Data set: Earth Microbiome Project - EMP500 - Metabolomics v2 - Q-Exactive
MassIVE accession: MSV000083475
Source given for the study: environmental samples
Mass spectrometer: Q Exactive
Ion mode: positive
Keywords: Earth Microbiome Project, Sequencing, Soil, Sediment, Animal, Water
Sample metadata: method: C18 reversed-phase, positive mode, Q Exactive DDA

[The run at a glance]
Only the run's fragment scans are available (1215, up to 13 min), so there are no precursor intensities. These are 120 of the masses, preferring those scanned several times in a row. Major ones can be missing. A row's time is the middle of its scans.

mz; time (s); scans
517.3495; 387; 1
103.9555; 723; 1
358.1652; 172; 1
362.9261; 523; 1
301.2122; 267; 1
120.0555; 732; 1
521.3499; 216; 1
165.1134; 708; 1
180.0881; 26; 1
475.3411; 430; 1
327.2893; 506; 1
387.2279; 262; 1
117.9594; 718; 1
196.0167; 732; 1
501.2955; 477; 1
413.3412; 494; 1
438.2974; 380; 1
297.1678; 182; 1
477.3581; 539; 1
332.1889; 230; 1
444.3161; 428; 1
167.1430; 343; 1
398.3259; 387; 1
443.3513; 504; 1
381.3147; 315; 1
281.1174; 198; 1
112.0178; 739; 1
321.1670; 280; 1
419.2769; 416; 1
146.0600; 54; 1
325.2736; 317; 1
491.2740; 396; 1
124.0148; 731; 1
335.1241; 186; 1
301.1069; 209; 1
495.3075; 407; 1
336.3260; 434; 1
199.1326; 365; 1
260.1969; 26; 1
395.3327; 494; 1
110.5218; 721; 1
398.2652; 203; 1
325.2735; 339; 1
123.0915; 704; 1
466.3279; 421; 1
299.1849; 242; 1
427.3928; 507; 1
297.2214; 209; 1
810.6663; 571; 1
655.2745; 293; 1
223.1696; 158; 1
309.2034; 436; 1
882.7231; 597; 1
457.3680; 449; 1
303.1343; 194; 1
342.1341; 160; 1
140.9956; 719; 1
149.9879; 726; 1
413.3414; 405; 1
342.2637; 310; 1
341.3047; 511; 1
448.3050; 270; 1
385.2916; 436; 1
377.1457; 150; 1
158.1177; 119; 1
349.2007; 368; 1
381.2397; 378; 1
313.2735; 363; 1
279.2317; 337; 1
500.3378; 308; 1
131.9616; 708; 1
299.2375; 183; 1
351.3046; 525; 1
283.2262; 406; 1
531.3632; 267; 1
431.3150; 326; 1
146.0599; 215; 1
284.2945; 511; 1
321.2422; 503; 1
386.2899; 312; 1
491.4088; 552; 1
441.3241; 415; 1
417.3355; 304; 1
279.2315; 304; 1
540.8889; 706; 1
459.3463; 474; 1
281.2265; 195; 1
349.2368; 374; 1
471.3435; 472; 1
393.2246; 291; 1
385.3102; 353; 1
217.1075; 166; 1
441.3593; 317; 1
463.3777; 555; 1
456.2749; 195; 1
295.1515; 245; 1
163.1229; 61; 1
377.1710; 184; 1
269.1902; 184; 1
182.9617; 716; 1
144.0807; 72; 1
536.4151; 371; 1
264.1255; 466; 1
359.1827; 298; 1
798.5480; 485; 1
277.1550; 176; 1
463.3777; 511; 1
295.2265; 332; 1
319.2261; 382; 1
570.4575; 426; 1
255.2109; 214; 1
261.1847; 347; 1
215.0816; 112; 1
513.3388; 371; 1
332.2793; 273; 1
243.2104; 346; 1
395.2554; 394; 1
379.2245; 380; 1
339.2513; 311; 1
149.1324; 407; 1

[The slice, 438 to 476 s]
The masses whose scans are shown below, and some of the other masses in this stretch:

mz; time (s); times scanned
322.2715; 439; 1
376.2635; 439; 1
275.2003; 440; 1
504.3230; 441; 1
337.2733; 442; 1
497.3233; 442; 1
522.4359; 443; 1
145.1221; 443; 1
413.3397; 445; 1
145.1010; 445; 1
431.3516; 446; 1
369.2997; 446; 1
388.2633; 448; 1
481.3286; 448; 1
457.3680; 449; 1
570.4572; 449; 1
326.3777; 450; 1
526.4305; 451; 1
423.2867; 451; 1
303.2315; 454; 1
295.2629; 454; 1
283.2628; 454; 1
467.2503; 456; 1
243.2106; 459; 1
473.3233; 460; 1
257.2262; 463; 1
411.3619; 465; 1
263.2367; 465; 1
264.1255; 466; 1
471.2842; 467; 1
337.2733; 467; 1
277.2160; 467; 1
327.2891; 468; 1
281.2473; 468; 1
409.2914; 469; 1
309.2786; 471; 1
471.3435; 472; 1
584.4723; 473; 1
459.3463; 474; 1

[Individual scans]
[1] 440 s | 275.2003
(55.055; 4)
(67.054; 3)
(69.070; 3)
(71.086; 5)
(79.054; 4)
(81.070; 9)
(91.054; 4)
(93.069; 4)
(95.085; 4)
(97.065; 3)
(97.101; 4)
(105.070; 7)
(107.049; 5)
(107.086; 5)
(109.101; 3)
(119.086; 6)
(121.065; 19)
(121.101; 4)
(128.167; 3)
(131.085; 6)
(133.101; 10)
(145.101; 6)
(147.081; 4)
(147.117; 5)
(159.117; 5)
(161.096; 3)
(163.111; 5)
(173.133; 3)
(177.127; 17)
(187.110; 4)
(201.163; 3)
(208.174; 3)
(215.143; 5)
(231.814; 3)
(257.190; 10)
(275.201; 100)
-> Composition C18H27O2+; not identified further. Likely class: Fatty Acyls.
Candidates for C18H28O3 [M+H-H2O]+, with the chance of each:
- FA 18:4+1O, CCC=CCC1C(=O)C=CC1CCCCCCCC(=O)O 0.12
- 10-OPDA, CCC=CCC1C=CC(=O)C1CCCCCCCC(=O)O 0.03
- none of these 0.85
Peaks:
- 275.201: C18H27O2+ (precursor)
- 257.190: C18H25O+ (loss of H2O)
- 215.143: C15H19O+ (loss of C3H8O)
- 177.127: C12H17O+ (loss of C6H10O)
- 173.133: C13H17+
- 163.111: C11H15O+
- 161.096: C11H13O+
- 159.117: C12H15+
- 147.117: C11H15+
- 147.081: C10H11O+
- 145.101: C11H13+
- 133.101: C10H13+
- 131.085: C10H11+
- 121.101: C9H13+
- 121.065: C8H9O+
- 119.086: C9H11+
- 109.101: C8H13+
- 107.086: C8H11+
- 107.049: C7H7O+
- 105.070: C8H9+
- 97.101: C7H13+
- 97.065: C6H9O+
- 95.085: C7H11+
- 93.069: C7H9+
- 91.054: C7H7+
- 81.070: C6H9+
- 79.054: C6H7+
- 71.086: C5H11+
- 69.070: C5H9+
- 67.054: C5H7+
- 55.055: C4H7+

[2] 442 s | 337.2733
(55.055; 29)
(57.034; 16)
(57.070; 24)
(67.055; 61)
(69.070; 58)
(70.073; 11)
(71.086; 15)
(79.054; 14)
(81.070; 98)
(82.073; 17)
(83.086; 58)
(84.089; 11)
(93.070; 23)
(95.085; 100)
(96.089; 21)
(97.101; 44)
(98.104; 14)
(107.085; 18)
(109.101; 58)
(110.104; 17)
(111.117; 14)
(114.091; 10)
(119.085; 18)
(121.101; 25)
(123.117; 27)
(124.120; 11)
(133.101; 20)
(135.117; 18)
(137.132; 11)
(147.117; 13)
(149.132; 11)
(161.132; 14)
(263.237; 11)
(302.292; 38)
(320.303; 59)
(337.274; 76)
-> Tentatively the lipid MG 18:2 (C21H38O4, [M+H-H2O]+).
Peaks:
- 337.274: C21H37O3+ (precursor)
- 263.237: C18H31O+ (loss of C3H6O2)
- 161.132: C12H17+
- 149.132: C11H17+
- 147.117: C11H15+
- 137.132: C10H17+
- 135.117: C10H15+
- 133.101: C10H13+
- 123.117: C9H15+
- 121.101: C9H13+
- 119.085: C9H11+
- 111.117: C8H15+
- 109.101: C8H13+
- 107.085: C8H11+
- 97.101: C7H13+
- 95.085: C7H11+
- 93.070: C7H9+
- 83.086: C6H11+
- 81.070: C6H9+
- 79.054: C6H7+
- 71.086: C5H11+
- 69.070: C5H9+
- 67.055: C5H7+
- 57.070: C4H9+
- 57.034: C3H5O+
- 55.055: C4H7+

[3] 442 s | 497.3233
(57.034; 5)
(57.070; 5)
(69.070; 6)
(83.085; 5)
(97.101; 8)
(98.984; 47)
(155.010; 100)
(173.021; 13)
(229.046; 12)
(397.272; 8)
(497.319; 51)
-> Candidate ion formulas, none certain: C24H50O8P+, score 0.41; C29H46NaO5+, score 0.10. Small ions: 97.101 C7H13+, 83.085 C6H11+, 69.070 C5H9+.

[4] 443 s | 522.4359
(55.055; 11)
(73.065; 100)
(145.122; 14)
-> Best ion formula, uncertain: C28H60NO7+. This ion alone may not settle the call.
Peaks:
- 145.122: C8H17O2+
- 73.065: C4H9O+
- 55.055: C4H7+

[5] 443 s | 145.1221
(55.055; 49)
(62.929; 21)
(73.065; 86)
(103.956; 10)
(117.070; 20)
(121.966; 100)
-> Composition C8H17O2+; not identified further.

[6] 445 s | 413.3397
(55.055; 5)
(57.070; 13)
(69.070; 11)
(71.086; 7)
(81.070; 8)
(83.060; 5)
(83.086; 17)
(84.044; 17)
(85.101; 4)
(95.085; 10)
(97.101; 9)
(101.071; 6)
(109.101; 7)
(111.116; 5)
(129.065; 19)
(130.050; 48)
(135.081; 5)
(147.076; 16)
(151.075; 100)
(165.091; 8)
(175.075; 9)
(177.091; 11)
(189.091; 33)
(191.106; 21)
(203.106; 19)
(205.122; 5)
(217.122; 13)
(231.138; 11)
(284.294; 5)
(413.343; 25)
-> C28H45O2+; most likely C28H44O2 as [M+H]+. No structure assigned.
Candidates for C28H44O2 [M+H]+, with the chance of each:
- CC(C)=CCCC(C)CCCC(C)=CCCC1(C)CCc2cc(O)c(C)c(C)c2O1 0.38
- CC(=CCCC1(C)CCc2c(C)c(O)cc(C)c2O1)CCC=C(C)CCCC(C)C 0.19
- none of these 0.43
Peaks:
- 413.343: C28H45O2+ (precursor)
- 231.138: C15H19O2+
- 217.122: C14H17O2+
- 205.122: C13H17O2+
- 203.106: C13H15O2+
- 191.106: C12H15O2+
- 189.091: C12H13O2+
- 177.091: C11H13O2+
- 175.075: C11H11O2+
- 165.091: C10H13O2+
- 151.075: C9H11O2+
- 135.081: C9H11O+
- 111.116: C8H15+
- 109.101: C8H13+
- 97.101: C7H13+
- 95.085: C7H11+
- 85.101: C6H13+
- 83.086: C6H11+
- 81.070: C6H9+
- 71.086: C5H11+
- 69.070: C5H9+
- 57.070: C4H9+
- 55.055: C4H7+

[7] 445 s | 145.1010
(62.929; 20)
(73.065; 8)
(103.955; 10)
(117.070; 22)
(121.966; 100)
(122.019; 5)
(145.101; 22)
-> Composition C11H13+; not identified further. This scan alone may not settle the call. Some main peaks are unassigned, so the spectrum may be mixed.

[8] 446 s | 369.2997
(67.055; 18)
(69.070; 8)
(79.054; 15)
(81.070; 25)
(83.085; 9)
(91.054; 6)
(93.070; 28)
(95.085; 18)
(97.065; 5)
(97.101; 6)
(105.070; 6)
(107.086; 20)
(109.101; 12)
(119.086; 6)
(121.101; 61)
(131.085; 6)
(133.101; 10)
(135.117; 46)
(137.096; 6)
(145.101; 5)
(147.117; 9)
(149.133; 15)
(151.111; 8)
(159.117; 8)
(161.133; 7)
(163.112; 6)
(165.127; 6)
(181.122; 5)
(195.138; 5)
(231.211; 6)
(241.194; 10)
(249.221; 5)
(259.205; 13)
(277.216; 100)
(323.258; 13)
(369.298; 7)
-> C22H41O4+; most likely C22H40O4 as [M+H]+. No structure assigned.
Candidates for C22H40O4 [M+H]+, with the chance of each:
- diethyl (Z)-octadec-9-enedioate, CCOC(=O)CCCCCCCC=CCCCCCCCC(=O)OCC 0.29
- none of these 0.71
Peaks:
- 369.298: C22H41O4+ (precursor)
- 323.258: C20H35O3+ (loss of C2H6O)
- 249.221: C17H29O+
- 195.138: C12H19O2+
- 181.122: C11H17O2+
- 165.127: C11H17O+
- 163.112: C11H15O+
- 161.133: C12H17+
- 159.117: C12H15+
- 151.111: C10H15O+
- 149.133: C11H17+
- 147.117: C11H15+
- 145.101: C11H13+
- 137.096: C9H13O+
- 135.117: C10H15+
- 133.101: C10H13+
- 131.085: C10H11+
- 121.101: C9H13+
- 119.086: C9H11+
- 109.101: C8H13+
- 107.086: C8H11+
- 105.070: C8H9+
- 97.101: C7H13+
- 97.065: C6H9O+
- 95.085: C7H11+
- 93.070: C7H9+
- 91.054: C7H7+
- 83.085: C6H11+
- 81.070: C6H9+
- 79.054: C6H7+
- 69.070: C5H9+
- 67.055: C5H7+

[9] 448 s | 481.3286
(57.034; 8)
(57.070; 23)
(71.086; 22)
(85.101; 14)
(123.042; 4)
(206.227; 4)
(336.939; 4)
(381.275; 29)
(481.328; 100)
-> Best ion formula, uncertain: C29H46NaO4+. This ion alone may not settle the call.
Peaks:
- 481.328: C29H46NaO4+ (precursor)
- 381.275: C24H38NaO2+
- 123.042: C5H8NaO2+
- 85.101: C6H13+
- 71.086: C5H11+
- 57.070: C4H9+
- 57.034: C3H5O+

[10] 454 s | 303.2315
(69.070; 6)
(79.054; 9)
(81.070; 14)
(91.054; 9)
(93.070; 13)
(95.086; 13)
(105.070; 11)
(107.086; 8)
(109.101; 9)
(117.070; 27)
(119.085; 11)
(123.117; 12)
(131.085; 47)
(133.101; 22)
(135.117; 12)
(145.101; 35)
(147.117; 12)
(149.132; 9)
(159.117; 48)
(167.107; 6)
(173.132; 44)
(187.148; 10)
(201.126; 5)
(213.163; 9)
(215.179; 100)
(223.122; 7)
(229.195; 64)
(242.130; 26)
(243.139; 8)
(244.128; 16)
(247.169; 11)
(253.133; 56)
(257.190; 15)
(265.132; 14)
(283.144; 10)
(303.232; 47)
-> Best ion formula, uncertain: C20H31O2+.
Peaks:
- 303.232: C20H31O2+ (precursor)
- 257.190: C18H25O+ (loss of C2H6O)
- 247.169: C16H23O2+ (loss of C4H8)
- 229.195: C17H25+ (loss of C3H6O2)
- 215.179: C16H23+ (loss of C4H8O2)
- 213.163: C16H21+ (loss of C4H10O2)
- 201.126: C14H17O+
- 187.148: C14H19+
- 173.132: C13H17+
- 167.107: C10H15O2+
- 159.117: C12H15+
- 149.132: C11H17+
- 147.117: C11H15+
- 145.101: C11H13+
- 135.117: C10H15+
- 133.101: C10H13+
- 131.085: C10H11+
- 123.117: C9H15+
- 119.085: C9H11+
- 117.070: C9H9+
- 109.101: C8H13+
- 107.086: C8H11+
- 105.070: C8H9+
- 95.086: C7H11+
- 93.070: C7H9+
- 91.054: C7H7+
- 81.070: C6H9+
- 79.054: C6H7+
- 69.070: C5H9+

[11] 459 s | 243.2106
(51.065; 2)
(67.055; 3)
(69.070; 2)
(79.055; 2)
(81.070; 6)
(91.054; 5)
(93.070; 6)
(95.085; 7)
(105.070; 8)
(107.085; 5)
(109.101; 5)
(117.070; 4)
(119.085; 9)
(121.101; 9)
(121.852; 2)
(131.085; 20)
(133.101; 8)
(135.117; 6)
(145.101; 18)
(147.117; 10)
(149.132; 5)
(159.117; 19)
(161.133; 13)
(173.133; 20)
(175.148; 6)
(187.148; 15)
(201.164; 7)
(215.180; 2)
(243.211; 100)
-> Composition C18H27+; not identified further.
Candidates for C18H28O [M+H-H2O]+, with the chance of each:
- CCC=CCC=CCC=CC=CC(O)CC=CCC (in silico) 0.04
- CCC=CCC=CC=CC(O)CC=CCC=CCC (in silico) 0.03
- CCC=CCC=CCC=CCC=CC=CC(O)CC (in silico) 0.03
- none of these 0.90
Peaks:
- 243.211: C18H27+ (precursor)
- 215.180: C16H23+ (loss of C2H4)
- 201.164: C15H21+ (loss of C3H6)
- 187.148: C14H19+ (loss of C4H8)
- 175.148: C13H19+ (loss of C5H8)
- 173.133: C13H17+ (loss of C5H10)
- 161.133: C12H17+ (loss of C6H10)
- 159.117: C12H15+ (loss of C6H12)
- 149.132: C11H17+ (loss of C7H10)
- 147.117: C11H15+ (loss of C7H12)
- 145.101: C11H13+ (loss of C7H14)
- 135.117: C10H15+
- 133.101: C10H13+
- 131.085: C10H11+
- 121.101: C9H13+
- 119.085: C9H11+
- 117.070: C9H9+
- 109.101: C8H13+
- 107.085: C8H11+
- 105.070: C8H9+
- 95.085: C7H11+
- 93.070: C7H9+
- 91.054: C7H7+
- 81.070: C6H9+
- 79.055: C6H7+
- 69.070: C5H9+
- 67.055: C5H7+

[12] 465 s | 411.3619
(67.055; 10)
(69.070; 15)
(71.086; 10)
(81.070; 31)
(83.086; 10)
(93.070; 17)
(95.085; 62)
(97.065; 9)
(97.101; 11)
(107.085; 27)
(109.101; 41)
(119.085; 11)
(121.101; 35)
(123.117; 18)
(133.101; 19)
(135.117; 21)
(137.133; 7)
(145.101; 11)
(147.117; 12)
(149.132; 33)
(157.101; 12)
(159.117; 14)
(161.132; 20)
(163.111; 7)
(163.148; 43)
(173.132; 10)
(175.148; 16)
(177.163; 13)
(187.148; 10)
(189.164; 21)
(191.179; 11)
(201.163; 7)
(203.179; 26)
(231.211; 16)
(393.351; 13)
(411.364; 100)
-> Level 3: related to the [M+H-H2O]+ ion of 24(S)-hydroxycholesterol, CC(C)C(O)CCC(C)C1CCC2C3CC=C4CC(O)CCC4(C)C3CCC12C, with +C2H2 (+26.0157 Da). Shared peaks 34, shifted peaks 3. Ion formula C29H47O+. Probably C2H2 more (two carbons and a double bond); the site is not known. The scaffold is a hypothesis.
Peaks:
- 411.364: C29H47O+ (precursor)
- 393.351: C29H45+ (loss of H2O)
- 231.211: C17H27+
- 203.179: C15H23+
- 201.163: C15H21+
- 191.179: C14H23+
- 189.164: C14H21+
- 187.148: C14H19+
- 177.163: C13H21+
- 175.148: C13H19+
- 173.132: C13H17+
- 163.148: C12H19+
- 161.132: C12H17+
- 159.117: C12H15+
- 149.132: C11H17+
- 147.117: C11H15+
- 145.101: C11H13+
- 137.133: C10H17+
- 135.117: C10H15+
- 133.101: C10H13+
- 123.117: C9H15+
- 121.101: C9H13+
- 119.085: C9H11+
- 109.101: C8H13+
- 107.085: C8H11+
- 97.101: C7H13+
- 97.065: C6H9O+
- 95.085: C7H11+
- 93.070: C7H9+
- 83.086: C6H11+
- 81.070: C6H9+
- 69.070: C5H9+
- 67.055: C5H7+

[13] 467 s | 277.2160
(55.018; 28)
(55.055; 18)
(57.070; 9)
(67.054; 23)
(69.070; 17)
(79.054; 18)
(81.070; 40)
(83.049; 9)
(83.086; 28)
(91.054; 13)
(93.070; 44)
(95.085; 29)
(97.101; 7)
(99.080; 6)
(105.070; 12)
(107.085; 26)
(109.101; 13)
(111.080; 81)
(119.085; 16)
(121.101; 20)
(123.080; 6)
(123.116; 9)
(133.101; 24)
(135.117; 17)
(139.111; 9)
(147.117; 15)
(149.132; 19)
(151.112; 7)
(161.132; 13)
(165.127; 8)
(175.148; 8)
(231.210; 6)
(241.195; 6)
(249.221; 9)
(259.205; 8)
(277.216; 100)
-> Composition C18H29O2+; not identified further.
Peaks:
- 277.216: C18H29O2+ (precursor)
- 259.205: C18H27O+ (loss of H2O)
- 249.221: C17H29O+ (loss of CO)
- 241.195: C18H25+ (loss of 2 H2O)
- 175.148: C13H19+
- 165.127: C11H17O+
- 161.132: C12H17+
- 151.112: C10H15O+
- 149.132: C11H17+
- 147.117: C11H15+
- 139.111: C9H15O+
- 135.117: C10H15+
- 133.101: C10H13+
- 123.116: C9H15+
- 123.080: C8H11O+
- 121.101: C9H13+
- 119.085: C9H11+
- 111.080: C7H11O+
- 109.101: C8H13+
- 107.085: C8H11+
- 105.070: C8H9+
- 99.080: C6H11O+
- 97.101: C7H13+
- 95.085: C7H11+
- 93.070: C7H9+
- 91.054: C7H7+
- 83.086: C6H11+
- 83.049: C5H7O+
- 81.070: C6H9+
- 79.054: C6H7+
- 69.070: C5H9+
- 67.054: C5H7+
- 57.070: C4H9+
- 55.055: C4H7+
- 55.018: C3H3O+

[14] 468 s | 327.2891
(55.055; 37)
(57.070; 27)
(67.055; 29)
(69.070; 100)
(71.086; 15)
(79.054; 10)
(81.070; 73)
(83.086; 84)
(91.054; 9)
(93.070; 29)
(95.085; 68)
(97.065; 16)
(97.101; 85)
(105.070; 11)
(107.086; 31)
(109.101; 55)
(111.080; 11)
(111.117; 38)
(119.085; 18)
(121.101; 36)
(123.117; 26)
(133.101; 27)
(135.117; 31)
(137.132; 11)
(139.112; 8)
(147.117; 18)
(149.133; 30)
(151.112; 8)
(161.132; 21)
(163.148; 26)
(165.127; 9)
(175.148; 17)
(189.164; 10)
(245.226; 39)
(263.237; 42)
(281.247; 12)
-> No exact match. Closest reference: FA 18:2 ethyl ester ([M+H]+ 309.2788), shifted by +18.0106 (+H2O). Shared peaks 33, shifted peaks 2. Ion formula C20H39O3+. Suggests water added: a hydrated form, or a less dehydrated ion of the same compound. The formula is firmer than the structure.
Peaks:
- 281.247: C18H33O2+ (loss of C2H6O)
- 263.237: C18H31O+
- 245.226: C18H29+
- 175.148: C13H19+
- 165.127: C11H17O+
- 163.148: C12H19+
- 161.132: C12H17+
- 151.112: C10H15O+
- 149.133: C11H17+
- 147.117: C11H15+
- 139.112: C9H15O+
- 137.132: C10H17+
- 135.117: C10H15+
- 133.101: C10H13+
- 123.117: C9H15+
- 121.101: C9H13+
- 119.085: C9H11+
- 111.117: C8H15+
- 111.080: C7H11O+
- 109.101: C8H13+
- 107.086: C8H11+
- 105.070: C8H9+
- 97.101: C7H13+
- 97.065: C6H9O+
- 95.085: C7H11+
- 93.070: C7H9+
- 91.054: C7H7+
- 83.086: C6H11+
- 81.070: C6H9+
- 79.054: C6H7+

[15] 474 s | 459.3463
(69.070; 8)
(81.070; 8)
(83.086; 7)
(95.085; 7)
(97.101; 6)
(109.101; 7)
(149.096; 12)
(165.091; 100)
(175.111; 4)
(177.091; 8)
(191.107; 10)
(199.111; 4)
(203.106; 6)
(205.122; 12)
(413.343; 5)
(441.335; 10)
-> Composition C29H47O4+; not identified further.
Peaks:
- 441.335: C29H45O3+ (loss of H2O)
- 205.122: C13H17O2+
- 203.106: C13H15O2+
- 199.111: C14H15O+
- 191.107: C12H15O2+
- 177.091: C11H13O2+
- 175.111: C12H15O+
- 165.091: C10H13O2+
- 149.096: C10H13O+
- 109.101: C8H13+
- 97.101: C7H13+
- 95.085: C7H11+
- 83.086: C6H11+
- 81.070: C6H9+
- 69.070: C5H9+

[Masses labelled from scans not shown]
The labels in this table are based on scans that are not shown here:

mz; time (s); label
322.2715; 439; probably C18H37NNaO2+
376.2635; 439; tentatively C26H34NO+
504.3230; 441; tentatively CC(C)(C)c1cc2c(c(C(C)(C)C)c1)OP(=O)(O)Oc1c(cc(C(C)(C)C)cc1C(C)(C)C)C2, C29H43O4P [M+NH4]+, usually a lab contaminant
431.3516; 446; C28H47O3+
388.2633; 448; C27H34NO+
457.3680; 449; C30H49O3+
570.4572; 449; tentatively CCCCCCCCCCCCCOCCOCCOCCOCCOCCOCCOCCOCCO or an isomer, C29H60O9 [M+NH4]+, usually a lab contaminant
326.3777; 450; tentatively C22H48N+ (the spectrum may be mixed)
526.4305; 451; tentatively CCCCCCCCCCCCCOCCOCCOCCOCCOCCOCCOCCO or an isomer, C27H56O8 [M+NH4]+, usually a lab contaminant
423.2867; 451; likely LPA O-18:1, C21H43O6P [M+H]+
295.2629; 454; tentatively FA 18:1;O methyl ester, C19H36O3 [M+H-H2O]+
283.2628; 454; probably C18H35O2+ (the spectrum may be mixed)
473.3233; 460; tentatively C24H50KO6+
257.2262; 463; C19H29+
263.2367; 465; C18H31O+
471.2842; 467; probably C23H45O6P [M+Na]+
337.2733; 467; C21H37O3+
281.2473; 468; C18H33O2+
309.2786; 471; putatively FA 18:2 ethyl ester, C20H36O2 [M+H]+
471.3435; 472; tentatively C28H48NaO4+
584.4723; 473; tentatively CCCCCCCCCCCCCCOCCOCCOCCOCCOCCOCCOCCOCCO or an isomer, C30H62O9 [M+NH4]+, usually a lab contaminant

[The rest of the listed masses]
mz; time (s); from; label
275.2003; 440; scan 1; C18H27O2+
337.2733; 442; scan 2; tentatively MG 18:2, C21H38O4 [M+H-H2O]+
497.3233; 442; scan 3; not assigned
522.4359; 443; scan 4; tentatively C28H60NO7+
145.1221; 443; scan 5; probably C8H17O2+
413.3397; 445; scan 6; probably C28H44O2 [M+H]+
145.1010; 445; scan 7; probably C11H13+ (the spectrum may be mixed)
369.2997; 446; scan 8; probably C22H40O4 [M+H]+
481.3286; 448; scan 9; tentatively C29H46NaO4+
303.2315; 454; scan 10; tentatively C20H31O2+
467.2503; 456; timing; probably [M+2Na-H]+ of the molecule that gives 423.2867 (likely LPA O-18:1)
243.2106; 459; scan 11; C18H27+
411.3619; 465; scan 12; C29H47O+
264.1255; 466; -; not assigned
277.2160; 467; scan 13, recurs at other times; C18H29O2+ (perhaps background, or a peak's tail)
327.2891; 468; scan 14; C20H39O3+
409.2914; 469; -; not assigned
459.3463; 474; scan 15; C29H47O4+

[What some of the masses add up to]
- At 451 s, 2 masses probably come from one molecule, likely LPA O-18:1 (C21H43O6P): 423.2867 [M+H]+ and 467.2503 [M+2Na-H]+.